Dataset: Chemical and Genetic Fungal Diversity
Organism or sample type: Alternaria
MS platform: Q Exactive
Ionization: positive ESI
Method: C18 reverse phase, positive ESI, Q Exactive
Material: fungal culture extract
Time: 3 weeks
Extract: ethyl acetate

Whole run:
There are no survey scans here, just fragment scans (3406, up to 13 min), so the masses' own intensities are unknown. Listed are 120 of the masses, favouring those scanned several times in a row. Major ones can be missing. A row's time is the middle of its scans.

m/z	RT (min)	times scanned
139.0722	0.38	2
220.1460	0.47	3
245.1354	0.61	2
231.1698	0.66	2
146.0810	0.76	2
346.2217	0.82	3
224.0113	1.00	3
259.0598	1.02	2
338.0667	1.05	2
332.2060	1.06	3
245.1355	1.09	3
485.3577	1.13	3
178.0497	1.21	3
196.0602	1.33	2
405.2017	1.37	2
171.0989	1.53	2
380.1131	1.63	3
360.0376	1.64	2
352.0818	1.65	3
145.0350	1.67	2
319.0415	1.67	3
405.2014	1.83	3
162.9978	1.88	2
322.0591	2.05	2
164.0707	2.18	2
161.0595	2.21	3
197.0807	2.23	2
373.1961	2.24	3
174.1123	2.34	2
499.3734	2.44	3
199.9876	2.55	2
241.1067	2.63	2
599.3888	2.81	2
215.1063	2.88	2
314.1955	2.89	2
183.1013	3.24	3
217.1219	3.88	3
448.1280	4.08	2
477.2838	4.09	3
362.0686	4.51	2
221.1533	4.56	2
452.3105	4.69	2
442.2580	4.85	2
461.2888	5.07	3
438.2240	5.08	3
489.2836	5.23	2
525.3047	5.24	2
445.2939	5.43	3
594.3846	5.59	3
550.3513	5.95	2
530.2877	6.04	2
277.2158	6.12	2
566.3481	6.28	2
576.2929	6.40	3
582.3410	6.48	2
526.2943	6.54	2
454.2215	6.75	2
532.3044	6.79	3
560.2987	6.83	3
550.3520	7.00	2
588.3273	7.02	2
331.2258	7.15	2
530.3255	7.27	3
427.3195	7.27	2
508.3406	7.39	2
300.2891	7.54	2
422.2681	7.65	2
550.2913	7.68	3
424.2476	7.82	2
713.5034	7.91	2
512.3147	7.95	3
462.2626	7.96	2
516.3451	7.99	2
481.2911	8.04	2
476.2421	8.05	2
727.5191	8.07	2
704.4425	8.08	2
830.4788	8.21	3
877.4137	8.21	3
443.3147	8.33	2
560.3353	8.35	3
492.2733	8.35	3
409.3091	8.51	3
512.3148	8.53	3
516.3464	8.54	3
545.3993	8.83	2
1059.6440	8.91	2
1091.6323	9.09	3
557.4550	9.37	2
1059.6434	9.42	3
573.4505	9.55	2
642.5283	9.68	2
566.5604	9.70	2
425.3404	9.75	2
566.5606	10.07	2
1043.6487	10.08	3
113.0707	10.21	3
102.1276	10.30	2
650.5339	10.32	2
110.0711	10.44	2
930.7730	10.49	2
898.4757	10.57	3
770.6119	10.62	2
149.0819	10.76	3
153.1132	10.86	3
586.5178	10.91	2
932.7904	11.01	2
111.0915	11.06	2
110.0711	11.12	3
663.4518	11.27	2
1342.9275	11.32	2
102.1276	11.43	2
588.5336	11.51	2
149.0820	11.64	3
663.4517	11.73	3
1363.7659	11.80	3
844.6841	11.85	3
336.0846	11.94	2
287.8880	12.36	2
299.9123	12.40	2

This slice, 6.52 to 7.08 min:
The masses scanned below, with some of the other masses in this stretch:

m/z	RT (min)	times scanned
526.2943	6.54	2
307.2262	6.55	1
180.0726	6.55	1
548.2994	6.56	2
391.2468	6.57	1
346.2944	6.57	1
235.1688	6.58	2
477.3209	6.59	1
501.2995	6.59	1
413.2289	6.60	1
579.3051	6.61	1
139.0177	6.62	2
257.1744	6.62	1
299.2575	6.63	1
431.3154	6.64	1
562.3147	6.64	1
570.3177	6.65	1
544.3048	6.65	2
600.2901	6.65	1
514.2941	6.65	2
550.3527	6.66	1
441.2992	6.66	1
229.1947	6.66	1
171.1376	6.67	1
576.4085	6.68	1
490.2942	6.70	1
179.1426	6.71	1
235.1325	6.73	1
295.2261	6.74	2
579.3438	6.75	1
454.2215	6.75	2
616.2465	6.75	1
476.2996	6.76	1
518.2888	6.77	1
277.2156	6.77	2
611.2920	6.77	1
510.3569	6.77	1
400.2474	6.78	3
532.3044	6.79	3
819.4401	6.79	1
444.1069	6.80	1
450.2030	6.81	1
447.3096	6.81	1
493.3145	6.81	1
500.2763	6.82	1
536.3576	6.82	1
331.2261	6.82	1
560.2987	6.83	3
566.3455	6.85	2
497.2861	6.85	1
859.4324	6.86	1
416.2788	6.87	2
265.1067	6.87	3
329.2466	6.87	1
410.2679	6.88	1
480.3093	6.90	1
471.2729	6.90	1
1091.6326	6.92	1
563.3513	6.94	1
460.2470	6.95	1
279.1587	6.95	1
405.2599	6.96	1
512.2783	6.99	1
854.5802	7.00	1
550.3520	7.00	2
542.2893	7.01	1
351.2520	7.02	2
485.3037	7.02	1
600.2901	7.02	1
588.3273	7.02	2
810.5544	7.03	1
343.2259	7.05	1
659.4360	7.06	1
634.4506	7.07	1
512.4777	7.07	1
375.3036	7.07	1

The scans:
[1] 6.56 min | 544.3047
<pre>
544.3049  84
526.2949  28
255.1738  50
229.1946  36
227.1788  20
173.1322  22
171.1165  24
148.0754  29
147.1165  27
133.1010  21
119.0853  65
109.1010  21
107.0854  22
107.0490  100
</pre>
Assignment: The ion is C34H42NO5+. Estimated probability 0.98.

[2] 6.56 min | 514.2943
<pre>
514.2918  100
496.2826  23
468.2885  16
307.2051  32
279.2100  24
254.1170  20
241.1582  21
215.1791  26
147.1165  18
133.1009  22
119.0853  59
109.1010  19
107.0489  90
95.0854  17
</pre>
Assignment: Mass differences fit H2O to 496.2826, CH2O2 to 468.2885. Best ion formula, uncertain: C33H40NO4+. Estimated probability 0.78.

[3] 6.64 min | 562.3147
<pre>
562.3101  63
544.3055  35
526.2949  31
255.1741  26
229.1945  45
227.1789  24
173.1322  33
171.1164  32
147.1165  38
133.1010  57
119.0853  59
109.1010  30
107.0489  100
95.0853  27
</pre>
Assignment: Mass differences fit H2O to 544.3055, 2 H2O to 526.2949. Fragments with one fitting formula: 173.1322 C13H17+, 147.1165 C11H15+, 133.1010 C10H13+, 119.0853 C9H11+, 107.0489 C7H7O+. Tentative formulas, best first: C34H44NO6+ 0.89. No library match.

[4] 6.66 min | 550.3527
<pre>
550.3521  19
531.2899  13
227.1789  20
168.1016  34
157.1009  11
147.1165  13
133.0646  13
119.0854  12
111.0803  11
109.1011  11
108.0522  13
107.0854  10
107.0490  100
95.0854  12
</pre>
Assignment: Fragments with one fitting formula: 147.1165 C11H15+, 119.0854 C9H11+, 111.0803 C7H11O+, 107.0490 C7H7O+, 95.0854 C7H11+. Tentative formulas, best first: C34H48NO5+ 0.34. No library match.

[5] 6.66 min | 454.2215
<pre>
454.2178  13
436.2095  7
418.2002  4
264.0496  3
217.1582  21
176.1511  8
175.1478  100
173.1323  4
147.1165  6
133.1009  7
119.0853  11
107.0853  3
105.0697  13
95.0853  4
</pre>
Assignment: The ion is C26H32NO6+. Estimated probability 0.96.

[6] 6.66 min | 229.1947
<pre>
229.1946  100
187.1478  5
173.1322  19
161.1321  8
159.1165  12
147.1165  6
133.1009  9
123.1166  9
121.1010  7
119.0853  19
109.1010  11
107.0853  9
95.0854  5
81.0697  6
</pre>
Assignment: The ion is C17H25+. Estimated probability 0.99.

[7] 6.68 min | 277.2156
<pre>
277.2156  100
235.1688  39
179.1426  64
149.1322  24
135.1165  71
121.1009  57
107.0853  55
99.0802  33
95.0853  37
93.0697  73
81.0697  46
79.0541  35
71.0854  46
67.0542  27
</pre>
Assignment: The ion is C18H29O2+. May be an in-source fragment. Estimated probability 1.00.

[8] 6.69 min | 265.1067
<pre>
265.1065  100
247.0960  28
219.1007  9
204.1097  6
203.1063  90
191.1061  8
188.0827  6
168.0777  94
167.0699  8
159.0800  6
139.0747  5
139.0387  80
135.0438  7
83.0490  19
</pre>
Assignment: Mass differences fit H2O to 247.0960. [M+H]+ of C14H16O5; a weak lead is COc1cc(C(C)C2OC(=O)C=C2C)oc(=O)c1C or something close to it. Estimated probability 0.51.
Ranked candidates for C14H16O5 [M+H]+: COc1cc(C(C)C2OC(=O)C=C2C)oc(=O)c1C 0.31; not listed 0.69

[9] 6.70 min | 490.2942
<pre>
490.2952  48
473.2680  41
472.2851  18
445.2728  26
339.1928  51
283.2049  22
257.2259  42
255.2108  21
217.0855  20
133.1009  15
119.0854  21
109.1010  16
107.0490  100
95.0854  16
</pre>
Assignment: Mass differences fit NH3 to 473.2680, H2O to 472.2851, CH3NO to 445.2728. C31H40NO4+; most likely C31H39NO4 as [M+H]+. No structure assigned. Estimated probability 0.84.
Ranked candidates for C31H39NO4 [M+H]+: Pyrrocidine B, C=CC1C=C(C)C2C3C(Oc4ccc(cc4)CC4(O)CC(C(=O)N4)C(=O)C13)C1C(C)CC(C)CC21C 0.18; not listed 0.82

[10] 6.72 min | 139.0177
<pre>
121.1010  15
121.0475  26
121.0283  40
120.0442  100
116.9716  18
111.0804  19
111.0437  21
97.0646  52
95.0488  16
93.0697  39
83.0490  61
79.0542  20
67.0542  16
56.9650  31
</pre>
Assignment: Likely calcium adduct ion: CaC4H7N2O+. This scan alone may not settle the call. Estimated probability 0.77.

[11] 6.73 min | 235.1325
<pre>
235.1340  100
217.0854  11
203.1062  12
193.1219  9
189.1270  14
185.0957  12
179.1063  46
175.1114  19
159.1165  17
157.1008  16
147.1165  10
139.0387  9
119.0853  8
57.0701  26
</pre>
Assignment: The ion is C14H19O3+. Estimated probability 1.00.

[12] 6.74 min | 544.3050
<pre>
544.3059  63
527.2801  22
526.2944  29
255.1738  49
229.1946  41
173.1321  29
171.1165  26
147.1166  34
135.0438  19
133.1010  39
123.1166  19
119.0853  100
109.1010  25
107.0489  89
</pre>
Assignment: Mass differences fit NH3 to 527.2801, H2O to 526.2944. C34H42NO5+; most likely C34H41NO5 as [M+H]+. No structure assigned. Estimated probability 0.86.
Ranked candidates for C34H41NO5 [M+H]+: Phomapyrrolidone C, CC1=CC2(C)C(=C(C)C3C4CC(C)CC(C)C4C4Oc5ccc(cc5)CC5(O)N=C(O)C6(OC56)C(=O)C2C43)C1C 0.13; not listed 0.87

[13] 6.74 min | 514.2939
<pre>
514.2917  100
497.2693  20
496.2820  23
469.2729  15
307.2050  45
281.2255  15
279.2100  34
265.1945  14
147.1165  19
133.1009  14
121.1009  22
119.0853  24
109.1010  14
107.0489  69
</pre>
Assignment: Mass differences fit CH3NO to 469.2729. Best ion formula, uncertain: C33H40NO4+. Estimated probability 0.78.

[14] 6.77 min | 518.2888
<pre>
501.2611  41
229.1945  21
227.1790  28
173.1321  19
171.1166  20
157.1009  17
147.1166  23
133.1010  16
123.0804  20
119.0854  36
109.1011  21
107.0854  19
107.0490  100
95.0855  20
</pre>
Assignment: The ion is C32H40NO5+. Estimated probability 0.99.

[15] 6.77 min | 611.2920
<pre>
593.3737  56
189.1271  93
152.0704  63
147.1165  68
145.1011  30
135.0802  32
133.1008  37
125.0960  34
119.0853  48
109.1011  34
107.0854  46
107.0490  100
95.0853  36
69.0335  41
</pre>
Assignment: Fragments with one fitting formula: 152.0704 C8H10NO2+, 147.1165 C11H15+, 119.0853 C9H11+, 107.0854 C8H11+, 107.0490 C7H7O+. No formula scored well. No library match.

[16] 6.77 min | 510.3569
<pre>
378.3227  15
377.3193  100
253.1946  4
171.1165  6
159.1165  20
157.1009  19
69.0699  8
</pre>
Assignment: Best ion formula, uncertain: C32H48NO4+. Estimated probability 0.88.

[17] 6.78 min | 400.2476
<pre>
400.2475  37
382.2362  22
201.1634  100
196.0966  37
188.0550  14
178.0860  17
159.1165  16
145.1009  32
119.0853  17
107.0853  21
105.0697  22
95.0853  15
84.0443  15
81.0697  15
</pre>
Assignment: C24H33NO4, [M+H]+: Altersetin or an isomer (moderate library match). CC=CC=CC1C=CC2CC(C)CCC2C1(C)C(O)=C1C(=O)C(C(C)O)N=C1O The spectrum does not separate it from CC=CC=CC1C=CC2CC(C)CCC2C1(C)C(=O)c1c(O)[nH]c(C(C)O)c1O. Belongs to Pyrrolines.

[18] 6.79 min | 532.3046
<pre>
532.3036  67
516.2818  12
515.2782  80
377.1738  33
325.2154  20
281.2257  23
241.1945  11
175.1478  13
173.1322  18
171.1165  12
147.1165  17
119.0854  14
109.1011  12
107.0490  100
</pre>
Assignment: The ion is C33H42NO5+. Estimated probability 0.98.

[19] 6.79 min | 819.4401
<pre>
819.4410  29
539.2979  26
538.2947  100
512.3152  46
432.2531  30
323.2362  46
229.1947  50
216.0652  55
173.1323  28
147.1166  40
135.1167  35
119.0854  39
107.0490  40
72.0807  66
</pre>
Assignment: Fragments with one fitting formula: 147.1166 C11H15+, 135.1167 C10H15+, 119.0854 C9H11+, 107.0490 C7H7O+, 72.0807 C4H10N+. No formula scored well. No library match.

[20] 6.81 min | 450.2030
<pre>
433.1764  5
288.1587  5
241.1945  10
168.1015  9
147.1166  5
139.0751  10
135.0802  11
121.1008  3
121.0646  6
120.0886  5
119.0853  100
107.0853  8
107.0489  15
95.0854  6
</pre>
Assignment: Fragments with one fitting formula: 135.0802 C9H11O+, 119.0853 C9H11+, 107.0853 C8H11+, 107.0489 C7H7O+, 95.0854 C7H11+. Tentative formulas, best first: C22H32N3O5S+ 0.15; C25H28N3O5+ 0.11; C20H33N3NaO5S+ 0.09. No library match.

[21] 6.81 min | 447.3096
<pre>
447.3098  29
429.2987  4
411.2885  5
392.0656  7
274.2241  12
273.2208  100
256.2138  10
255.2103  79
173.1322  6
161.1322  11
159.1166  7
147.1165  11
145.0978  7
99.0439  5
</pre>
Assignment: The ion is C27H43O5+. Estimated probability 1.00. Class: Steroids and steroid derivatives.

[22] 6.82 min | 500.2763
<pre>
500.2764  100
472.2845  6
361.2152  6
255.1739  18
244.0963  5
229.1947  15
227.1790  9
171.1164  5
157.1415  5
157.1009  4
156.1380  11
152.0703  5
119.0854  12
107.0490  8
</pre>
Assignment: Best ion formula, uncertain: C32H38NO4+. This ion alone may not settle the call. Estimated probability 0.64.

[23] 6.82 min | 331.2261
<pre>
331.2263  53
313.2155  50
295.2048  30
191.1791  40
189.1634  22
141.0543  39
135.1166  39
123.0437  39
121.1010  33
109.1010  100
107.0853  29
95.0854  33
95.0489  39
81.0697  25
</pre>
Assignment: C21H31O3+; most likely C21H30O3 as [M+H]+. No structure assigned. Estimated probability 0.89. Class: Prenol lipids.

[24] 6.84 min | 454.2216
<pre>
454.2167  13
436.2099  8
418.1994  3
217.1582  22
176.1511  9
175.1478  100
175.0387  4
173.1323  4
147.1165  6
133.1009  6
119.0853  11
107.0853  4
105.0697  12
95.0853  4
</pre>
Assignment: The ion is C26H32NO6+. Estimated probability 0.96.

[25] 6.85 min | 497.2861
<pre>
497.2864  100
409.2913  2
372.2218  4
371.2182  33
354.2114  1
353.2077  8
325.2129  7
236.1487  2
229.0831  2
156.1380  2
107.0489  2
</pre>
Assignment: C28H42NaO6+; most likely C28H42O6 as [M+Na]+. No structure assigned. Estimated probability 0.84. Class: Prenol lipids.

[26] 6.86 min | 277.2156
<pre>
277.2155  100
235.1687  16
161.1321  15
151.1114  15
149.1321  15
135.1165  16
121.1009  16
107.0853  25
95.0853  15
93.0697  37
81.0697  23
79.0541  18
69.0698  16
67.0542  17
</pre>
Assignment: The ion is C18H29O2+. Estimated probability 1.00.

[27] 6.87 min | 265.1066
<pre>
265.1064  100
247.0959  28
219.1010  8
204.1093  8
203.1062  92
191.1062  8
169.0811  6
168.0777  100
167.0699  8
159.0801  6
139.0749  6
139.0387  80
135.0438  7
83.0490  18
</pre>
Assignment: The ion is C14H17O5+. Estimated probability 1.00.

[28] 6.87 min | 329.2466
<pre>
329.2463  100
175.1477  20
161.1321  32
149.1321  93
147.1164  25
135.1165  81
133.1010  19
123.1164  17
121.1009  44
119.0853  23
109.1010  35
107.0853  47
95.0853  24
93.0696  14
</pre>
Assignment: The ion is C22H33O2+. Estimated probability 1.00.

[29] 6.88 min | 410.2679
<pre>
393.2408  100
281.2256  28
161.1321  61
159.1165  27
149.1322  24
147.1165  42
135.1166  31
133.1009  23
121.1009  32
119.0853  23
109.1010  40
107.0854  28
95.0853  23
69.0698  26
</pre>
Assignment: Best ion formula, uncertain: C26H36NO3+. Estimated probability 0.63.

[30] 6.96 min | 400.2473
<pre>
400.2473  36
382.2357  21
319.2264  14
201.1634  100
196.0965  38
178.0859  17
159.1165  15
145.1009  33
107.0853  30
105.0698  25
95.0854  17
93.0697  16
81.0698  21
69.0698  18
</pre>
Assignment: [M+H]+ of C24H33NO4. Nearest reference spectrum Altersetin, CC=CC=CC1C=CC2CC(C)CCC2C1(C)C(O)=C1C(=O)C(C(C)O)N=C1O; the fit is partial, so an isomer is as likely. Could also be CC=CC=CC1C=CC2CC(C)CCC2C1(C)C(=O)c1c(O)[nH]c(C(C)O)c1O. Belongs to Organoheterocyclic compounds / Pyrrolines.

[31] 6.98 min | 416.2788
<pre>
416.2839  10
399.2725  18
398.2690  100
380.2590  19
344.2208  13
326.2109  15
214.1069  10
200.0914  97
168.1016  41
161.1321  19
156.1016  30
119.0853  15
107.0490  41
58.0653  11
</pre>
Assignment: Level 3: related to the [M+H]+ ion of a known compound, CCC(C)c1c(O)c(C(=O)C2C3C(C)CC(C)CC3C=CC2C2(C)OC2C)c(O)n1C, with -CH2 (-14.0157 Da). 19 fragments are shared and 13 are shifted. Ion C25H38NO4+, neutral C25H37NO4. Reads as one CH2 fewer (demethylated form or lower homolog). Treat the relationship as a lead only.

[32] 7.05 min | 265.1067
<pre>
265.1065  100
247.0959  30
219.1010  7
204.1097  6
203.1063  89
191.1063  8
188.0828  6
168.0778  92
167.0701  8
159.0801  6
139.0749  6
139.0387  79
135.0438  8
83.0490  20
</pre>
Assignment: The ion is C14H17O5+. Estimated probability 1.00.

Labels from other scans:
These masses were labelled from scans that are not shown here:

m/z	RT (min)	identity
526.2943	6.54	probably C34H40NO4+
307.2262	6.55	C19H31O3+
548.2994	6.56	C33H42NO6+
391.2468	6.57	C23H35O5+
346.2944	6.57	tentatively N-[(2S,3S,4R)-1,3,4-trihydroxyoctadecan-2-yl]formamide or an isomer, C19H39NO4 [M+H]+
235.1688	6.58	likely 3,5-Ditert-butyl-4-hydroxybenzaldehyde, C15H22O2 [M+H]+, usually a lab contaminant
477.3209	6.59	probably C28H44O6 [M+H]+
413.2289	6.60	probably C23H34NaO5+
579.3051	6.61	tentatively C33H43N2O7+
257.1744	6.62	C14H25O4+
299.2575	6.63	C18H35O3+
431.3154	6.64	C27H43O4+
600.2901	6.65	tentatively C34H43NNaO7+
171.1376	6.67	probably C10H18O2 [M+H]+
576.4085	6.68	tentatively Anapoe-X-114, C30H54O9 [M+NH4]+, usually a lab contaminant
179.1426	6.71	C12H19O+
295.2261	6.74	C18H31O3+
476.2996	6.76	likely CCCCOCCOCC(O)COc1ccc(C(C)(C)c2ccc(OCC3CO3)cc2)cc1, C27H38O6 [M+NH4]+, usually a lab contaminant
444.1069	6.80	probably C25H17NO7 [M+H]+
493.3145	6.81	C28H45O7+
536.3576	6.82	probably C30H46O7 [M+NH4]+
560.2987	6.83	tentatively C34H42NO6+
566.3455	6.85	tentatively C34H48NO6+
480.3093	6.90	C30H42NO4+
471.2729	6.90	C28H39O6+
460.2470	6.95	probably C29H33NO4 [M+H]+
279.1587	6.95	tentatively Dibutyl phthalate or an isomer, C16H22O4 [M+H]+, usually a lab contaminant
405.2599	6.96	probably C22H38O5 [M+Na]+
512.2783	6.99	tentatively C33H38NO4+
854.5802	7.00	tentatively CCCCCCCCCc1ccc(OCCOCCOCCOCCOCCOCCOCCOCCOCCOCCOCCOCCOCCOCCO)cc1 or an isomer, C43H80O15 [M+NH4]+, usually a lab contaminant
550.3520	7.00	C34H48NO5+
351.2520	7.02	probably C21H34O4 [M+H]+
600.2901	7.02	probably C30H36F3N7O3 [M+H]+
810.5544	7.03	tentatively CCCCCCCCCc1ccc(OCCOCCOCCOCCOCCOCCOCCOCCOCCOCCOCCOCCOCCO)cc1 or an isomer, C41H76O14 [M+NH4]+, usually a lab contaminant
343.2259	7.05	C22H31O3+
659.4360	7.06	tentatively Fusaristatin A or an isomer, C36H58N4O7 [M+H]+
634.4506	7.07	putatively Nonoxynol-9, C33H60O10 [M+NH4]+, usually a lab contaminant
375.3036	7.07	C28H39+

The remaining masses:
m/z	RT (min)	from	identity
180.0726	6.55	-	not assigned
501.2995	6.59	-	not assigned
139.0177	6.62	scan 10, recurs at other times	probably a calcium adduct ion (perhaps background, or a peak's tail)
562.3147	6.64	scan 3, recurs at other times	not assigned (perhaps background, or a peak's tail)
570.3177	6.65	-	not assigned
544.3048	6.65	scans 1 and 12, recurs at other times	probably C34H41NO5 [M+H]+ (perhaps background, or a peak's tail)
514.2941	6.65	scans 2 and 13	tentatively C33H40NO4+
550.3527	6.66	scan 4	not assigned
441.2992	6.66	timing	probably [M+H-2H2O]+ of the molecule that gives 477.3209 (C28H44O6)
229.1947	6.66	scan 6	C17H25+
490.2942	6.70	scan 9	probably C31H39NO4 [M+H]+
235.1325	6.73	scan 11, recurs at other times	C14H19O3+ (perhaps background, or a peak's tail)
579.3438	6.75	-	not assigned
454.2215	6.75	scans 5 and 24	C26H32NO6+
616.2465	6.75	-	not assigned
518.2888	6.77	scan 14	C32H40NO5+
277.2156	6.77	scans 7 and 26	C18H29O2+
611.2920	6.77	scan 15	not assigned
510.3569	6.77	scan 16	tentatively C32H48NO4+
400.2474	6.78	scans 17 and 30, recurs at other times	tentatively Altersetin or an isomer, C24H33NO4 [M+H]+ (perhaps background, or a peak's tail)
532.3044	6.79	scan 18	C33H42NO5+
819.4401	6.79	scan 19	not assigned
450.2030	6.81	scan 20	not assigned
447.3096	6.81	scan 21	C27H43O5+
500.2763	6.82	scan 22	tentatively C32H38NO4+
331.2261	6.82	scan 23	probably C21H30O3 [M+H]+
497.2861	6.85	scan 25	probably C28H42O6 [M+Na]+
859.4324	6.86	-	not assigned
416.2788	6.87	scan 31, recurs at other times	probably C25H37NO4 [M+H]+ (perhaps background, or a peak's tail)
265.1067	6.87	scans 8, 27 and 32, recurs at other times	tentatively COc1cc(C(C)C2OC(=O)C=C2C)oc(=O)c1C or an isomer, C14H16O5 [M+H]+ (perhaps background, or a peak's tail)
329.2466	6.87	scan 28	C22H33O2+
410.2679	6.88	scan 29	tentatively C26H36NO3+
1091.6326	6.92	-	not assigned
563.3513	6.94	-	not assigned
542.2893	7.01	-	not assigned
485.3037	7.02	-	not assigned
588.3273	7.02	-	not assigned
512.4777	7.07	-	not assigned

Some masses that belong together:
- At 6.59 min, 2 masses probably come from one molecule, C28H44O6: 477.3209 [M+H]+ and 441.2992 [M+H-2H2O]+.